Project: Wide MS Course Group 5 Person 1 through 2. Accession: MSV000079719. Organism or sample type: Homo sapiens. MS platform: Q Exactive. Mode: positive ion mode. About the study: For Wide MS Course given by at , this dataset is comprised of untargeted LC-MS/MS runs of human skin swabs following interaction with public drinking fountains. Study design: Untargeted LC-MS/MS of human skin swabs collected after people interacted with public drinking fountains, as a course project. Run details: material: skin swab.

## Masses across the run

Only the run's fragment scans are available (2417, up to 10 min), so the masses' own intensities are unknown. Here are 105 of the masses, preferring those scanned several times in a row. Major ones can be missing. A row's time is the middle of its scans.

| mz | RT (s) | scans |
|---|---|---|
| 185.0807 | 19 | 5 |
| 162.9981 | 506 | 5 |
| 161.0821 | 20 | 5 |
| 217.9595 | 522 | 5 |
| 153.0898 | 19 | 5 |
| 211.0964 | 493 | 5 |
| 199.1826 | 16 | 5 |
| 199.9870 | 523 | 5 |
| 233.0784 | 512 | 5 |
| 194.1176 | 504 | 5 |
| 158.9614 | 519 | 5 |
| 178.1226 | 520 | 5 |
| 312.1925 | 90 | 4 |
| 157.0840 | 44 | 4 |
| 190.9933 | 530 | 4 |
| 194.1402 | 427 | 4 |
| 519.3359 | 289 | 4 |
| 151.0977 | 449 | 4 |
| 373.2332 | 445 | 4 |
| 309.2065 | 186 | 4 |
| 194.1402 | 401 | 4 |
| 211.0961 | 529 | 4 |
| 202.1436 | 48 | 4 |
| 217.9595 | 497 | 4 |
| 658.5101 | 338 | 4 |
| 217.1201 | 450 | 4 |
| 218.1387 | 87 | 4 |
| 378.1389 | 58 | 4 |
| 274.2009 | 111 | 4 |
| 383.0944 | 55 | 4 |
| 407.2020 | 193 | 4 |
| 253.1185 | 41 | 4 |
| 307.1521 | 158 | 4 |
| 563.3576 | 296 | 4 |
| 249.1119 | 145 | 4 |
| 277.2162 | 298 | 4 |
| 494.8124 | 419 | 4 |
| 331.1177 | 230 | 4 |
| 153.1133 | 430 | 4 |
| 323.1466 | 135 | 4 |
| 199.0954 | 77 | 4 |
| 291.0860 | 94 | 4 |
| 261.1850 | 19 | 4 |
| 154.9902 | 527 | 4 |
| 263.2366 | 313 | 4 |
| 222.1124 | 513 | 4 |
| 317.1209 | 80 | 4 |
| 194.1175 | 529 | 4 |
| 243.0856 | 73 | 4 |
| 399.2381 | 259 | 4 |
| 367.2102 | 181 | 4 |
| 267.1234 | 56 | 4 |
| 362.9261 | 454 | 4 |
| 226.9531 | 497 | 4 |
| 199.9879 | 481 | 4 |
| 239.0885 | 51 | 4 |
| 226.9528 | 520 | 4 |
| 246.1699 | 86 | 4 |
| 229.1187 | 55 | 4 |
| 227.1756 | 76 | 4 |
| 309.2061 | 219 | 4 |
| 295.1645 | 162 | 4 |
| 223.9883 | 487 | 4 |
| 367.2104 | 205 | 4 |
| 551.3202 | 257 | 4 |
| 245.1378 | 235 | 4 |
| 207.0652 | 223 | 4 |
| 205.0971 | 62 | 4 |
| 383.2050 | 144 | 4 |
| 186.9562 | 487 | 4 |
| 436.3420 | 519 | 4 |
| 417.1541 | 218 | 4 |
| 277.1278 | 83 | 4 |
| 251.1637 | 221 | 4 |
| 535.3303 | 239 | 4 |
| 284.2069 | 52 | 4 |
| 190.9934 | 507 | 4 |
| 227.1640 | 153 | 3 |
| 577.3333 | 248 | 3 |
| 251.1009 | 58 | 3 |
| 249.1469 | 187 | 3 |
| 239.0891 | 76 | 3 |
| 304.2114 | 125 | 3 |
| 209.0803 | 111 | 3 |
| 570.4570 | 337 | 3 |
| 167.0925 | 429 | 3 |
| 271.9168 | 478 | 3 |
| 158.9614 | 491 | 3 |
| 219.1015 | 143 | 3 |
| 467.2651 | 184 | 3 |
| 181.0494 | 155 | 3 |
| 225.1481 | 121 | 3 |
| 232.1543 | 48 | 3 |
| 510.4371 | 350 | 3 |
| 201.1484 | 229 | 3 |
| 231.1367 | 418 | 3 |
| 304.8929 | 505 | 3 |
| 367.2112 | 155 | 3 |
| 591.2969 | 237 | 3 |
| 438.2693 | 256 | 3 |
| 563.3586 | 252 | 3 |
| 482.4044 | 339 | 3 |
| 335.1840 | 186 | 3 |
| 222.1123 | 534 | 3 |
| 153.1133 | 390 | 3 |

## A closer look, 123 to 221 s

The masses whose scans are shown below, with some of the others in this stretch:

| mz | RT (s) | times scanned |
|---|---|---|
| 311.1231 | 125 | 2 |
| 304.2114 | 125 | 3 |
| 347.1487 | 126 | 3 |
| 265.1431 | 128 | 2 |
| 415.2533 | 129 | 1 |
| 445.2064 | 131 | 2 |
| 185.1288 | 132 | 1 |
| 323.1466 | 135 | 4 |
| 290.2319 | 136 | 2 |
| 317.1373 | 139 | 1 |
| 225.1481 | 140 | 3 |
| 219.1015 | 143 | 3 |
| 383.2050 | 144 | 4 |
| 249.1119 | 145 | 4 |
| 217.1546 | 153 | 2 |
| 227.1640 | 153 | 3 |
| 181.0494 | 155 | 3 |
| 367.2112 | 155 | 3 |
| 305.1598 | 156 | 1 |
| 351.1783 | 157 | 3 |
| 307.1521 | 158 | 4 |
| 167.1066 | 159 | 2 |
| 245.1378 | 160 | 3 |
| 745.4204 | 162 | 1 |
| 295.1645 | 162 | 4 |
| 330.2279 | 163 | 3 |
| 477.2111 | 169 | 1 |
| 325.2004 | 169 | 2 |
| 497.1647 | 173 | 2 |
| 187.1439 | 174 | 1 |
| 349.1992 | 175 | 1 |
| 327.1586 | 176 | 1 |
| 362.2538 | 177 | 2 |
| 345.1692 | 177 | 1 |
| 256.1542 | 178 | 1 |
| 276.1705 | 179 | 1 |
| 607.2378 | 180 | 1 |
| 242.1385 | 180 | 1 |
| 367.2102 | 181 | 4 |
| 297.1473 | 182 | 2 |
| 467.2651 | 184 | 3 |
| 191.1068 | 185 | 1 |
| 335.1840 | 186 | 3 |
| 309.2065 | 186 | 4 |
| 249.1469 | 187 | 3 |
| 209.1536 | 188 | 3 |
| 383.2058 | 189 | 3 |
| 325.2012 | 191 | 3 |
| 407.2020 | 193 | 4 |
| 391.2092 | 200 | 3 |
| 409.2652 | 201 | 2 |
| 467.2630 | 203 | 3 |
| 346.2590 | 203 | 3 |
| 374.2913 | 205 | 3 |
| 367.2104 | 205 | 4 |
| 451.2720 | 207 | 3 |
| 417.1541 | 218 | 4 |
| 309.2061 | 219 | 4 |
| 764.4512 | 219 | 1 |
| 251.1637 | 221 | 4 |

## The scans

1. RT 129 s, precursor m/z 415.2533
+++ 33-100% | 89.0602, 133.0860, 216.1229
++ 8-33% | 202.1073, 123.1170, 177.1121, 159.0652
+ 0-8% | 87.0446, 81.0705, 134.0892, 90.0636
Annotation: Likely Nonaethylene glycol, OCCOCCOCCOCCOCCOCCOCCOCCOCCO (C18H38O10, [M+H]+). Class: Organooxygen compounds.
Annotated peaks: m/z 177.1121 C8H17O4+ (piece *CCOCCOCCOCCO); m/z 159.0652 C7H11O4+; m/z 133.0860 C6H13O3+ (piece *CCOCCOCCO); m/z 123.1170 C9H15+; m/z 89.0602 C4H9O2+ (piece *CCOCCO); m/z 87.0446 C4H7O2+; m/z 81.0705 C6H9+
Chance of each structure for C18H38O10 [M+H]+: Nonaethylene glycol, OCCOCCOCCOCCOCCOCCOCCOCCOCCO (0.86); none of these (0.14)

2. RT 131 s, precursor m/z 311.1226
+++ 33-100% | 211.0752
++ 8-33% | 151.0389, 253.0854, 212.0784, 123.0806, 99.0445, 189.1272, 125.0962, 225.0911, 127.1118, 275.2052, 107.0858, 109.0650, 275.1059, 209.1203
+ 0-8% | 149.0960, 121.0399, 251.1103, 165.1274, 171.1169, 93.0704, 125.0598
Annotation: Low-mass fragments fit 171.1169 C13H15+, 109.0650 C7H9O+, 107.0858 C8H11+, 99.0445 C5H7O2+, 93.0704 C7H9+. No formula scored well. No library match.

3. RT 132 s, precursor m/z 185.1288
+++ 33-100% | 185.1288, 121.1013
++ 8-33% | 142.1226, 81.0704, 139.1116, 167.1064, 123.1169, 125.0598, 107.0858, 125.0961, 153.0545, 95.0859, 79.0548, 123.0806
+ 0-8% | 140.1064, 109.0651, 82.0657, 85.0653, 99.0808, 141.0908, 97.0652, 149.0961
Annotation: Composition C9H17N2O2+; not identified further. Another ion of the same compound would help confirm this.
Annotated peaks: m/z 185.1288 C9H17N2O2+ precursor; m/z 142.1226 C8H16NO+; m/z 141.0908 C8H13O2+; m/z 140.1064 C8H14NO+; m/z 125.0598 C7H9O2+; m/z 109.0651 C7H9O+; m/z 107.0858 C8H11+; m/z 99.0808 C6H11O+; m/z 97.0652 C6H9O+; m/z 95.0859 C7H11+; m/z 85.0653 C5H9O+; m/z 82.0657 C5H8N+; m/z 81.0704 C6H9+; m/z 79.0548 C6H7+

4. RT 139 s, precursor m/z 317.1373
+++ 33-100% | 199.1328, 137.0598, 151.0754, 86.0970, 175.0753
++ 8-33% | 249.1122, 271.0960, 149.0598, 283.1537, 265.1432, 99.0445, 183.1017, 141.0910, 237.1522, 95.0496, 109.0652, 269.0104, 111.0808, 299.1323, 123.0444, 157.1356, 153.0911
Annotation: Neutral losses: C2H6O to 271.0960. Low-mass fragments fit 123.0444 C7H7O2+, 111.0808 C7H11O+, 109.0652 C7H9O+, 99.0445 C5H7O2+, 95.0496 C6H7O+, 86.0970 C5H12N+. Tentative formulas, best first: C12H22N4O4P+, score 0.09. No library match.

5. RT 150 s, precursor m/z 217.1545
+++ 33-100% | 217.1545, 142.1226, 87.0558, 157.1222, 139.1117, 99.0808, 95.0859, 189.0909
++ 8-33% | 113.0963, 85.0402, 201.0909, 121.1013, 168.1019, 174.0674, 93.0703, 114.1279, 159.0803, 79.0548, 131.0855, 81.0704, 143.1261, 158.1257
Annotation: Tentative composition C10H21N2O3+.
Annotated peaks: m/z 217.1545 C10H21N2O3+ precursor; m/z 168.1019 C9H14NO2+; m/z 157.1222 C9H17O2+; m/z 142.1226 C8H16NO+; m/z 139.1117 C9H15O+; m/z 121.1013 C9H13+; m/z 114.1279 C7H16N+; m/z 113.0963 C7H13O+; m/z 99.0808 C6H11O+; m/z 95.0859 C7H11+; m/z 93.0703 C7H9+; m/z 87.0558 C3H7N2O+; m/z 85.0402 C3H5N2O+; m/z 81.0704 C6H9+; m/z 79.0548 C6H7+

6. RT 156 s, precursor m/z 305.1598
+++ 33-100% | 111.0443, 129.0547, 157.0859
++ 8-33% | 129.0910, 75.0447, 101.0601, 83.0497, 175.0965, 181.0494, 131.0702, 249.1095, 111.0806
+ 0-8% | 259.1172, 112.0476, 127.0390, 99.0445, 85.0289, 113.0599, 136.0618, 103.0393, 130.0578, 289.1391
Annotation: Tentative composition C14H25O7+.
Annotated peaks: m/z 259.1172 C12H19O6+; m/z 175.0965 C8H15O4+; m/z 157.0859 C8H13O3+; m/z 131.0702 C6H11O3+; m/z 129.0910 C7H13O2+; m/z 129.0547 C6H9O3+; m/z 127.0390 C6H7O3+; m/z 113.0599 C6H9O2+; m/z 111.0806 C7H11O+; m/z 111.0443 C6H7O2+; m/z 103.0393 C4H7O3+; m/z 101.0601 C5H9O2+; m/z 99.0445 C5H7O2+; m/z 85.0289 C4H5O2+; m/z 83.0497 C5H7O+; m/z 75.0447 C3H7O2+

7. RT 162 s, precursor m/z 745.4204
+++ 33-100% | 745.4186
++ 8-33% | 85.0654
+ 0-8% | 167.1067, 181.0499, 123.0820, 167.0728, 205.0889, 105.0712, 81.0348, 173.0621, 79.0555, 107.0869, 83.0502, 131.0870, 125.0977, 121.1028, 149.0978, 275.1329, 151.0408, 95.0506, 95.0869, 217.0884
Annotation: Likely HO-PEG16-OH, OCCOCCOCCOCCOCCOCCOCCOCCOCCOCCOCCOCCOCCOCCOCCOCCO (C32H66O17, [M+Na]+). Another ion of the same compound would help confirm this.
Annotated peaks: m/z 745.4186 C32H66NaO17+ precursor; m/z 181.0499 C9H9O4+; m/z 167.1067 C10H15O2+; m/z 85.0654 C5H9O+

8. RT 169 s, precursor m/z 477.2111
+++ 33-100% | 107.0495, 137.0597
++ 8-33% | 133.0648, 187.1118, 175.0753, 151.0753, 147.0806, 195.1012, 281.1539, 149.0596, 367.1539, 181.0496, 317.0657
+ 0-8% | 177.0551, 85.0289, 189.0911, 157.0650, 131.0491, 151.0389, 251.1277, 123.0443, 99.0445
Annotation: C25H33O9+; most likely C25H32O9 as [M+H]+. No structure assigned.
Annotated peaks: m/z 367.1539 C22H23O5+; m/z 317.0657 C16H13O7+; m/z 281.1539 C19H21O2+; m/z 251.1277 C14H19O4+; m/z 195.1012 C11H15O3+; m/z 189.0911 C12H13O2+; m/z 187.1118 C13H15O+; m/z 181.0496 C9H9O4+; m/z 177.0551 C10H9O3+; m/z 175.0753 C11H11O2+; m/z 157.0650 C11H9O+; m/z 151.0753 C9H11O2+; m/z 151.0389 C8H7O3+; m/z 149.0596 C9H9O2+; m/z 147.0806 C10H11O+; m/z 137.0597 C8H9O2+; m/z 133.0648 C9H9O+; m/z 131.0491 C9H7O+; m/z 123.0443 C7H7O2+; m/z 107.0495 C7H7O+; m/z 99.0445 C5H7O2+; m/z 85.0289 C4H5O2+

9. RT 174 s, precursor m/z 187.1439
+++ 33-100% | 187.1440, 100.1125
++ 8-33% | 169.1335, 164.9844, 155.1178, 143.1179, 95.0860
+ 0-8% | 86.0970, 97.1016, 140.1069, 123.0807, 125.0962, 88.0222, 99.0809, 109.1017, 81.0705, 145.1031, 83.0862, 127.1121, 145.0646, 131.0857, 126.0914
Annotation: C9H19N2O2+; most likely C9H18N2O2 as [M+H]+. No structure assigned.
Annotated peaks: m/z 187.1440 C9H19N2O2+ precursor; m/z 169.1335 C9H17N2O+; m/z 155.1178 C8H15N2O+; m/z 143.1179 C7H15N2O+; m/z 140.1069 C8H14NO+; m/z 127.1121 C8H15O+; m/z 126.0914 C7H12NO+; m/z 109.1017 C8H13+; m/z 100.1125 C6H14N+; m/z 99.0809 C6H11O+; m/z 97.1016 C7H13+; m/z 95.0860 C7H11+; m/z 86.0970 C5H12N+; m/z 83.0862 C6H11+; m/z 81.0705 C6H9+
Chance of each structure for C9H18N2O2 [M+H]+: CC(=O)C(=O)NCCCCCCN (in silico) (0.19); none of these (0.81)

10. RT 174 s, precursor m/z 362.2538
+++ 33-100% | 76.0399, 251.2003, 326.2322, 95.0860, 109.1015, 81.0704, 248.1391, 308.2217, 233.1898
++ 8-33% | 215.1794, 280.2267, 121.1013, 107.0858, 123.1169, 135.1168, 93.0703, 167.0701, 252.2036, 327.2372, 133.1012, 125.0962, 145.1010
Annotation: C18H36NO6+; most likely C18H35NO6 as [M+H]+. No structure assigned.
Annotated peaks: m/z 326.2322 C18H32NO4+; m/z 308.2217 C18H30NO3+; m/z 280.2267 C17H30NO2+; m/z 251.2003 C16H27O2+; m/z 233.1898 C16H25O+; m/z 215.1794 C16H23+; m/z 167.0701 C9H11O3+; m/z 145.1010 C11H13+; m/z 135.1168 C10H15+; m/z 133.1012 C10H13+; m/z 123.1169 C9H15+; m/z 121.1013 C9H13+; m/z 109.1015 C8H13+; m/z 107.0858 C8H11+; m/z 95.0860 C7H11+; m/z 93.0703 C7H9+; m/z 81.0704 C6H9+; m/z 76.0399 C2H6NO2+
Chance of each structure for C18H35NO6 [M+H]+: O=C(O)CNC(=O)CCCCCCCC(O)C(O)CCCCCCO (in silico) (0.16); none of these (0.84)

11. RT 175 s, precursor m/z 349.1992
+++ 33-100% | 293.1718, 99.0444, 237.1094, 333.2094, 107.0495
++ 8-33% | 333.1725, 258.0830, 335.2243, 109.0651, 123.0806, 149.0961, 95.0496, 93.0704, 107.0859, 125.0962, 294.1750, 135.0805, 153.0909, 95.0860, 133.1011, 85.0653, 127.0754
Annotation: Tentative composition C18H30NaO5+. Another ion of the same compound would help confirm this.
Annotated peaks: m/z 293.1718 C15H26NaO4+; m/z 237.1094 C11H18NaO4+; m/z 153.0909 C9H13O2+; m/z 149.0961 C10H13O+; m/z 135.0805 C9H11O+; m/z 133.1011 C10H13+; m/z 127.0754 C7H11O2+; m/z 109.0651 C7H9O+; m/z 107.0859 C8H11+; m/z 107.0495 C7H7O+; m/z 99.0444 C5H7O2+; m/z 95.0860 C7H11+; m/z 95.0496 C6H7O+; m/z 93.0704 C7H9+; m/z 85.0653 C5H9O+

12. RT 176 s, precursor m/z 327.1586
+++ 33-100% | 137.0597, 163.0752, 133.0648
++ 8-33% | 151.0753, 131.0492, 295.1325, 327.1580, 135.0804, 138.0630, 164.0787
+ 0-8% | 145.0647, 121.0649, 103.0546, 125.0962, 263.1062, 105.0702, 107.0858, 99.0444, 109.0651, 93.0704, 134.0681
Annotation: Composition C20H23O4+; not identified further.
Annotated peaks: m/z 327.1580 C20H23O4+ precursor; m/z 295.1325 C19H19O3+; m/z 263.1062 C18H15O2+; m/z 163.0752 C10H11O2+; m/z 151.0753 C9H11O2+; m/z 145.0647 C10H9O+; m/z 137.0597 C8H9O2+; m/z 135.0804 C9H11O+; m/z 133.0648 C9H9O+; m/z 131.0492 C9H7O+; m/z 121.0649 C8H9O+; m/z 109.0651 C7H9O+; m/z 107.0858 C8H11+; m/z 105.0702 C8H9+; m/z 103.0546 C8H7+; m/z 99.0444 C5H7O2+; m/z 93.0704 C7H9+

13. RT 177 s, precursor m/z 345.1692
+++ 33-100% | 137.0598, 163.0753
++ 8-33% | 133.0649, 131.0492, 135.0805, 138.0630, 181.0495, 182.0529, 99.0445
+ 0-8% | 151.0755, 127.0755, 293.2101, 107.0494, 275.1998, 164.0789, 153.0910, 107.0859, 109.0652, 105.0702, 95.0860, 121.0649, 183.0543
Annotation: Composition C20H25O5+; not identified further.
Annotated peaks: m/z 181.0495 C9H9O4+; m/z 163.0753 C10H11O2+; m/z 153.0910 C9H13O2+; m/z 151.0755 C9H11O2+; m/z 137.0598 C8H9O2+; m/z 135.0805 C9H11O+; m/z 133.0649 C9H9O+; m/z 131.0492 C9H7O+; m/z 127.0755 C7H11O2+; m/z 121.0649 C8H9O+; m/z 109.0652 C7H9O+; m/z 107.0859 C8H11+; m/z 107.0494 C7H7O+; m/z 105.0702 C8H9+; m/z 99.0445 C5H7O2+; m/z 95.0860 C7H11+

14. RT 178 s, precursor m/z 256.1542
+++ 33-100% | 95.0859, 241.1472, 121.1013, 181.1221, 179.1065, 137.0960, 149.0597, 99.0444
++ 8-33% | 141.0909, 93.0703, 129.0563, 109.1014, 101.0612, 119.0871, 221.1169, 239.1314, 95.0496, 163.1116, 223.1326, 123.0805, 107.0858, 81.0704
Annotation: Composition C13H22NO4+; not identified further.
Annotated peaks: m/z 221.1169 C13H17O3+; m/z 181.1221 C11H17O2+; m/z 179.1065 C11H15O2+; m/z 163.1116 C11H15O+; m/z 141.0909 C8H13O2+; m/z 137.0960 C9H13O+; m/z 121.1013 C9H13+; m/z 109.1014 C8H13+; m/z 107.0858 C8H11+; m/z 99.0444 C5H7O2+; m/z 95.0859 C7H11+; m/z 95.0496 C6H7O+; m/z 93.0703 C7H9+; m/z 81.0704 C6H9+

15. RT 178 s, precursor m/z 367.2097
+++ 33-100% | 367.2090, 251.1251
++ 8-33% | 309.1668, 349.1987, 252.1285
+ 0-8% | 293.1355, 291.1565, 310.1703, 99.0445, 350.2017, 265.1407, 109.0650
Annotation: Composition C18H32NaO6+; not identified further. Another ion of the same compound would help confirm this.
Annotated peaks: m/z 367.2090 C18H32NaO6+ precursor; m/z 349.1987 C18H30NaO5+; m/z 309.1668 C15H26NaO5+; m/z 293.1355 C14H22NaO5+; m/z 291.1565 C15H24NaO4+; m/z 265.1407 C13H22NaO4+; m/z 251.1251 C12H20NaO4+; m/z 109.0650 C7H9O+; m/z 99.0445 C5H7O2+

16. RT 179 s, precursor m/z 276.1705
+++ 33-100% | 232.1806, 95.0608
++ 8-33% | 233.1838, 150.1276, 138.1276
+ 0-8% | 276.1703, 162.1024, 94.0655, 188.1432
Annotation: Composition C15H22N3O2+; not identified further.
Annotated peaks: m/z 276.1703 C15H22N3O2+ precursor; m/z 232.1806 C14H22N3+; m/z 188.1432 C13H18N+; m/z 162.1024 C9H12N3+; m/z 150.1276 C10H16N+; m/z 138.1276 C9H16N+; m/z 95.0608 C5H7N2+; m/z 94.0655 C6H8N+
Chance of each structure for C15H21N3O2 [M+H]+: CCCCCc1cccn1C(Cc1cnc[nH]1)C(=O)O (in silico) (0.12); none of these (0.88)

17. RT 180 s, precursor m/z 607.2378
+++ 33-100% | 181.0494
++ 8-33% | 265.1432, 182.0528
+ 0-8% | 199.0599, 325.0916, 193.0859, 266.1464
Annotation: Composition C30H39O13+; not identified further.
Annotated peaks: m/z 325.0916 C15H17O8+; m/z 265.1432 C15H21O4+; m/z 199.0599 C9H11O5+; m/z 193.0859 C11H13O3+; m/z 181.0494 C9H9O4+

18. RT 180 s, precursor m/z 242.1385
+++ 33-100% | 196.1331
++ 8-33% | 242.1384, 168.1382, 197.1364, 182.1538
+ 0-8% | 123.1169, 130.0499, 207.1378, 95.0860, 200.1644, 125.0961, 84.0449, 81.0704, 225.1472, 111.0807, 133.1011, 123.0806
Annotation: C12H20NO4+; most likely C12H19NO4 as [M+H]+. No structure assigned.
Annotated peaks: m/z 242.1384 C12H20NO4+ precursor; m/z 196.1331 C11H18NO2+; m/z 168.1382 C10H18NO+; m/z 133.1011 C10H13+; m/z 130.0499 C5H8NO3+; m/z 123.1169 C9H15+; m/z 111.0807 C7H11O+; m/z 95.0860 C7H11+; m/z 84.0449 C4H6NO+; m/z 81.0704 C6H9+
Chance of each structure for C12H19NO4 [M+H]+: CCC(C)(C)C(=O)C(=O)N1CCCC1C(=O)O (0.07); CCCCCCC(=O)N1C(=O)CCC1C(=O)O (in silico) (0.04); none of these (0.89)

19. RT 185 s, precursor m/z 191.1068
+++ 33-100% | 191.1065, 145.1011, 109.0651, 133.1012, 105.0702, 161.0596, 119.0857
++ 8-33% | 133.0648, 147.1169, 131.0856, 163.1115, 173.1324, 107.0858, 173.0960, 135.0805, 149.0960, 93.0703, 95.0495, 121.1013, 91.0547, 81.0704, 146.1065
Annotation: Composition C12H15O2+; not identified further.
Annotated peaks: m/z 191.1065 C12H15O2+ precursor; m/z 173.0960 C12H13O+; m/z 163.1115 C11H15O+; m/z 161.0596 C10H9O2+; m/z 149.0960 C10H13O+; m/z 147.1169 C11H15+; m/z 145.1011 C11H13+; m/z 135.0805 C9H11O+; m/z 133.1012 C10H13+; m/z 133.0648 C9H9O+; m/z 131.0856 C10H11+; m/z 121.1013 C9H13+; m/z 119.0857 C9H11+; m/z 109.0651 C7H9O+; m/z 107.0858 C8H11+; m/z 105.0702 C8H9+; m/z 95.0495 C6H7O+; m/z 93.0703 C7H9+; m/z 91.0547 C7H7+; m/z 81.0704 C6H9+

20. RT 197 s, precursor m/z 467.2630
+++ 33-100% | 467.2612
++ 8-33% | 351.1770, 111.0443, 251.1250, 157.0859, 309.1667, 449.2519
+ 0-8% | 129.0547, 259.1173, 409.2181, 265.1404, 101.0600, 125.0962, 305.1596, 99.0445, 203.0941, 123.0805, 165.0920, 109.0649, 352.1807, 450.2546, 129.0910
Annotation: Tentative composition C23H40NaO8+. A better scan would help confirm this.
Annotated peaks: m/z 467.2612 C23H40NaO8+ precursor; m/z 449.2519 C23H38NaO7+; m/z 409.2181 C20H34NaO7+; m/z 351.1770 C17H28NaO6+; m/z 309.1667 C15H26NaO5+; m/z 305.1596 C14H25O7+; m/z 265.1404 C13H22NaO4+; m/z 259.1173 C12H19O6+; m/z 251.1250 C12H20NaO4+; m/z 165.0920 C10H13O2+; m/z 157.0859 C8H13O3+; m/z 129.0910 C7H13O2+; m/z 129.0547 C6H9O3+; m/z 111.0443 C6H7O2+; m/z 109.0649 C7H9O+; m/z 101.0600 C5H9O2+; m/z 99.0445 C5H7O2+

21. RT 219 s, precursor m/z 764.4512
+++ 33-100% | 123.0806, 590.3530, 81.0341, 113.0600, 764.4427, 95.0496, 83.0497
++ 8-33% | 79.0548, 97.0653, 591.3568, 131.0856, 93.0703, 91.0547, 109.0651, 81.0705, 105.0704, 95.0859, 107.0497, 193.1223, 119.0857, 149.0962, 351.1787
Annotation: Low-mass fragments fit 131.0856 C10H11+, 119.0857 C9H11+, 113.0600 C6H9O2+, 109.0651 C7H9O+, 107.0497 C7H7O+, 105.0704 C8H9+, 97.0653 C6H9O+, 95.0859 C7H11+, 95.0496 C6H7O+, 93.0703 C7H9+, 91.0547 C7H7+, 83.0497 C5H7O+, 81.0705 C6H9+, 81.0341 C5H5O+, 79.0548 C6H7+. No formula scored well. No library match.

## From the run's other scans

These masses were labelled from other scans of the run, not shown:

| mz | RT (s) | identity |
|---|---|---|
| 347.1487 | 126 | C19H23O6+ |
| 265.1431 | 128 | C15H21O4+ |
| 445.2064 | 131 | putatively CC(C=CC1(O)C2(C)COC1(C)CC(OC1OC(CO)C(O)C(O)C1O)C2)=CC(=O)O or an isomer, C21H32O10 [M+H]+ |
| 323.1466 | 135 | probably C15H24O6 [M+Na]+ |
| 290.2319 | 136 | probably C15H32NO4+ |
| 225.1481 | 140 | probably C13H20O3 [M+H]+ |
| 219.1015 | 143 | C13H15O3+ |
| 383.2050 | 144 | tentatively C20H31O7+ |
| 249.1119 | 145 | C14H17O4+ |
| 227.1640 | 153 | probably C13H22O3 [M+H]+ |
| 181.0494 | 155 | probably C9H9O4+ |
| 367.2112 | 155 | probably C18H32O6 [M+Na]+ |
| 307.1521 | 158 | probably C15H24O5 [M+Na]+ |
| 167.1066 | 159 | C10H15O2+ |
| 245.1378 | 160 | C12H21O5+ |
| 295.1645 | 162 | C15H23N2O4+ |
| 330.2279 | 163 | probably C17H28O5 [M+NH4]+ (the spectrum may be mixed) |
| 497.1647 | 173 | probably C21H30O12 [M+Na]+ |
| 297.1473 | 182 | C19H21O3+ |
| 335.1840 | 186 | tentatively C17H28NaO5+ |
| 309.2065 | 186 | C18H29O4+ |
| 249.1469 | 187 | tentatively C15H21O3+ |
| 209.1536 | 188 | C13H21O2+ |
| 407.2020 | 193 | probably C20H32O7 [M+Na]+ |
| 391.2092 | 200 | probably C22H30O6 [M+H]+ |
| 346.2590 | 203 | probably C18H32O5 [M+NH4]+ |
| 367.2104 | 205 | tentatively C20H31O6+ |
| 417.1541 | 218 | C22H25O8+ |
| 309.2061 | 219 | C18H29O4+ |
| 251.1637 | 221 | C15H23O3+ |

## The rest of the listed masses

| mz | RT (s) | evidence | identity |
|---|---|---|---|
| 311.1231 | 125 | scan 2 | not assigned |
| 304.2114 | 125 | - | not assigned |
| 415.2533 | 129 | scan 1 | likely Nonaethylene glycol, C18H38O10 [M+H]+, usually a lab contaminant |
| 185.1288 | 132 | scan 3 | probably C9H17N2O2+ |
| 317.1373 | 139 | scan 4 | not assigned |
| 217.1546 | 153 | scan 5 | tentatively C10H21N2O3+ |
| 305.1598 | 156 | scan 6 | tentatively C14H25O7+ |
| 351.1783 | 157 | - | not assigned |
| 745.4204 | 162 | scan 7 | likely HO-PEG16-OH, C32H66O17 [M+Na]+, usually a lab contaminant |
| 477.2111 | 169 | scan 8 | probably C25H32O9 [M+H]+ |
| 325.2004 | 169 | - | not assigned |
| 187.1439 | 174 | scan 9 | probably C9H18N2O2 [M+H]+ |
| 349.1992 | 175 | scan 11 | tentatively C18H30NaO5+ |
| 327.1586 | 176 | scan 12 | C20H23O4+ |
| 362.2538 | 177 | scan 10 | probably C18H35NO6 [M+H]+ |
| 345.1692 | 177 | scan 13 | C20H25O5+ |
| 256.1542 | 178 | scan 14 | C13H22NO4+ |
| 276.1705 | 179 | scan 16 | C15H22N3O2+ |
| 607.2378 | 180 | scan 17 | C30H39O13+ |
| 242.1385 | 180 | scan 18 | probably C12H19NO4 [M+H]+ |
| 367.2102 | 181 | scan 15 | probably C18H32NaO6+ |
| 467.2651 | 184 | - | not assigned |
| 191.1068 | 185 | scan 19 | C12H15O2+ |
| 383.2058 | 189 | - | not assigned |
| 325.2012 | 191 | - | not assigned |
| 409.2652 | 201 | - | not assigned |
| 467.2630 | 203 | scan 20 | tentatively C23H40NaO8+ |
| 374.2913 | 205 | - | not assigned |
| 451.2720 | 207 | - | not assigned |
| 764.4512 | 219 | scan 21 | not assigned |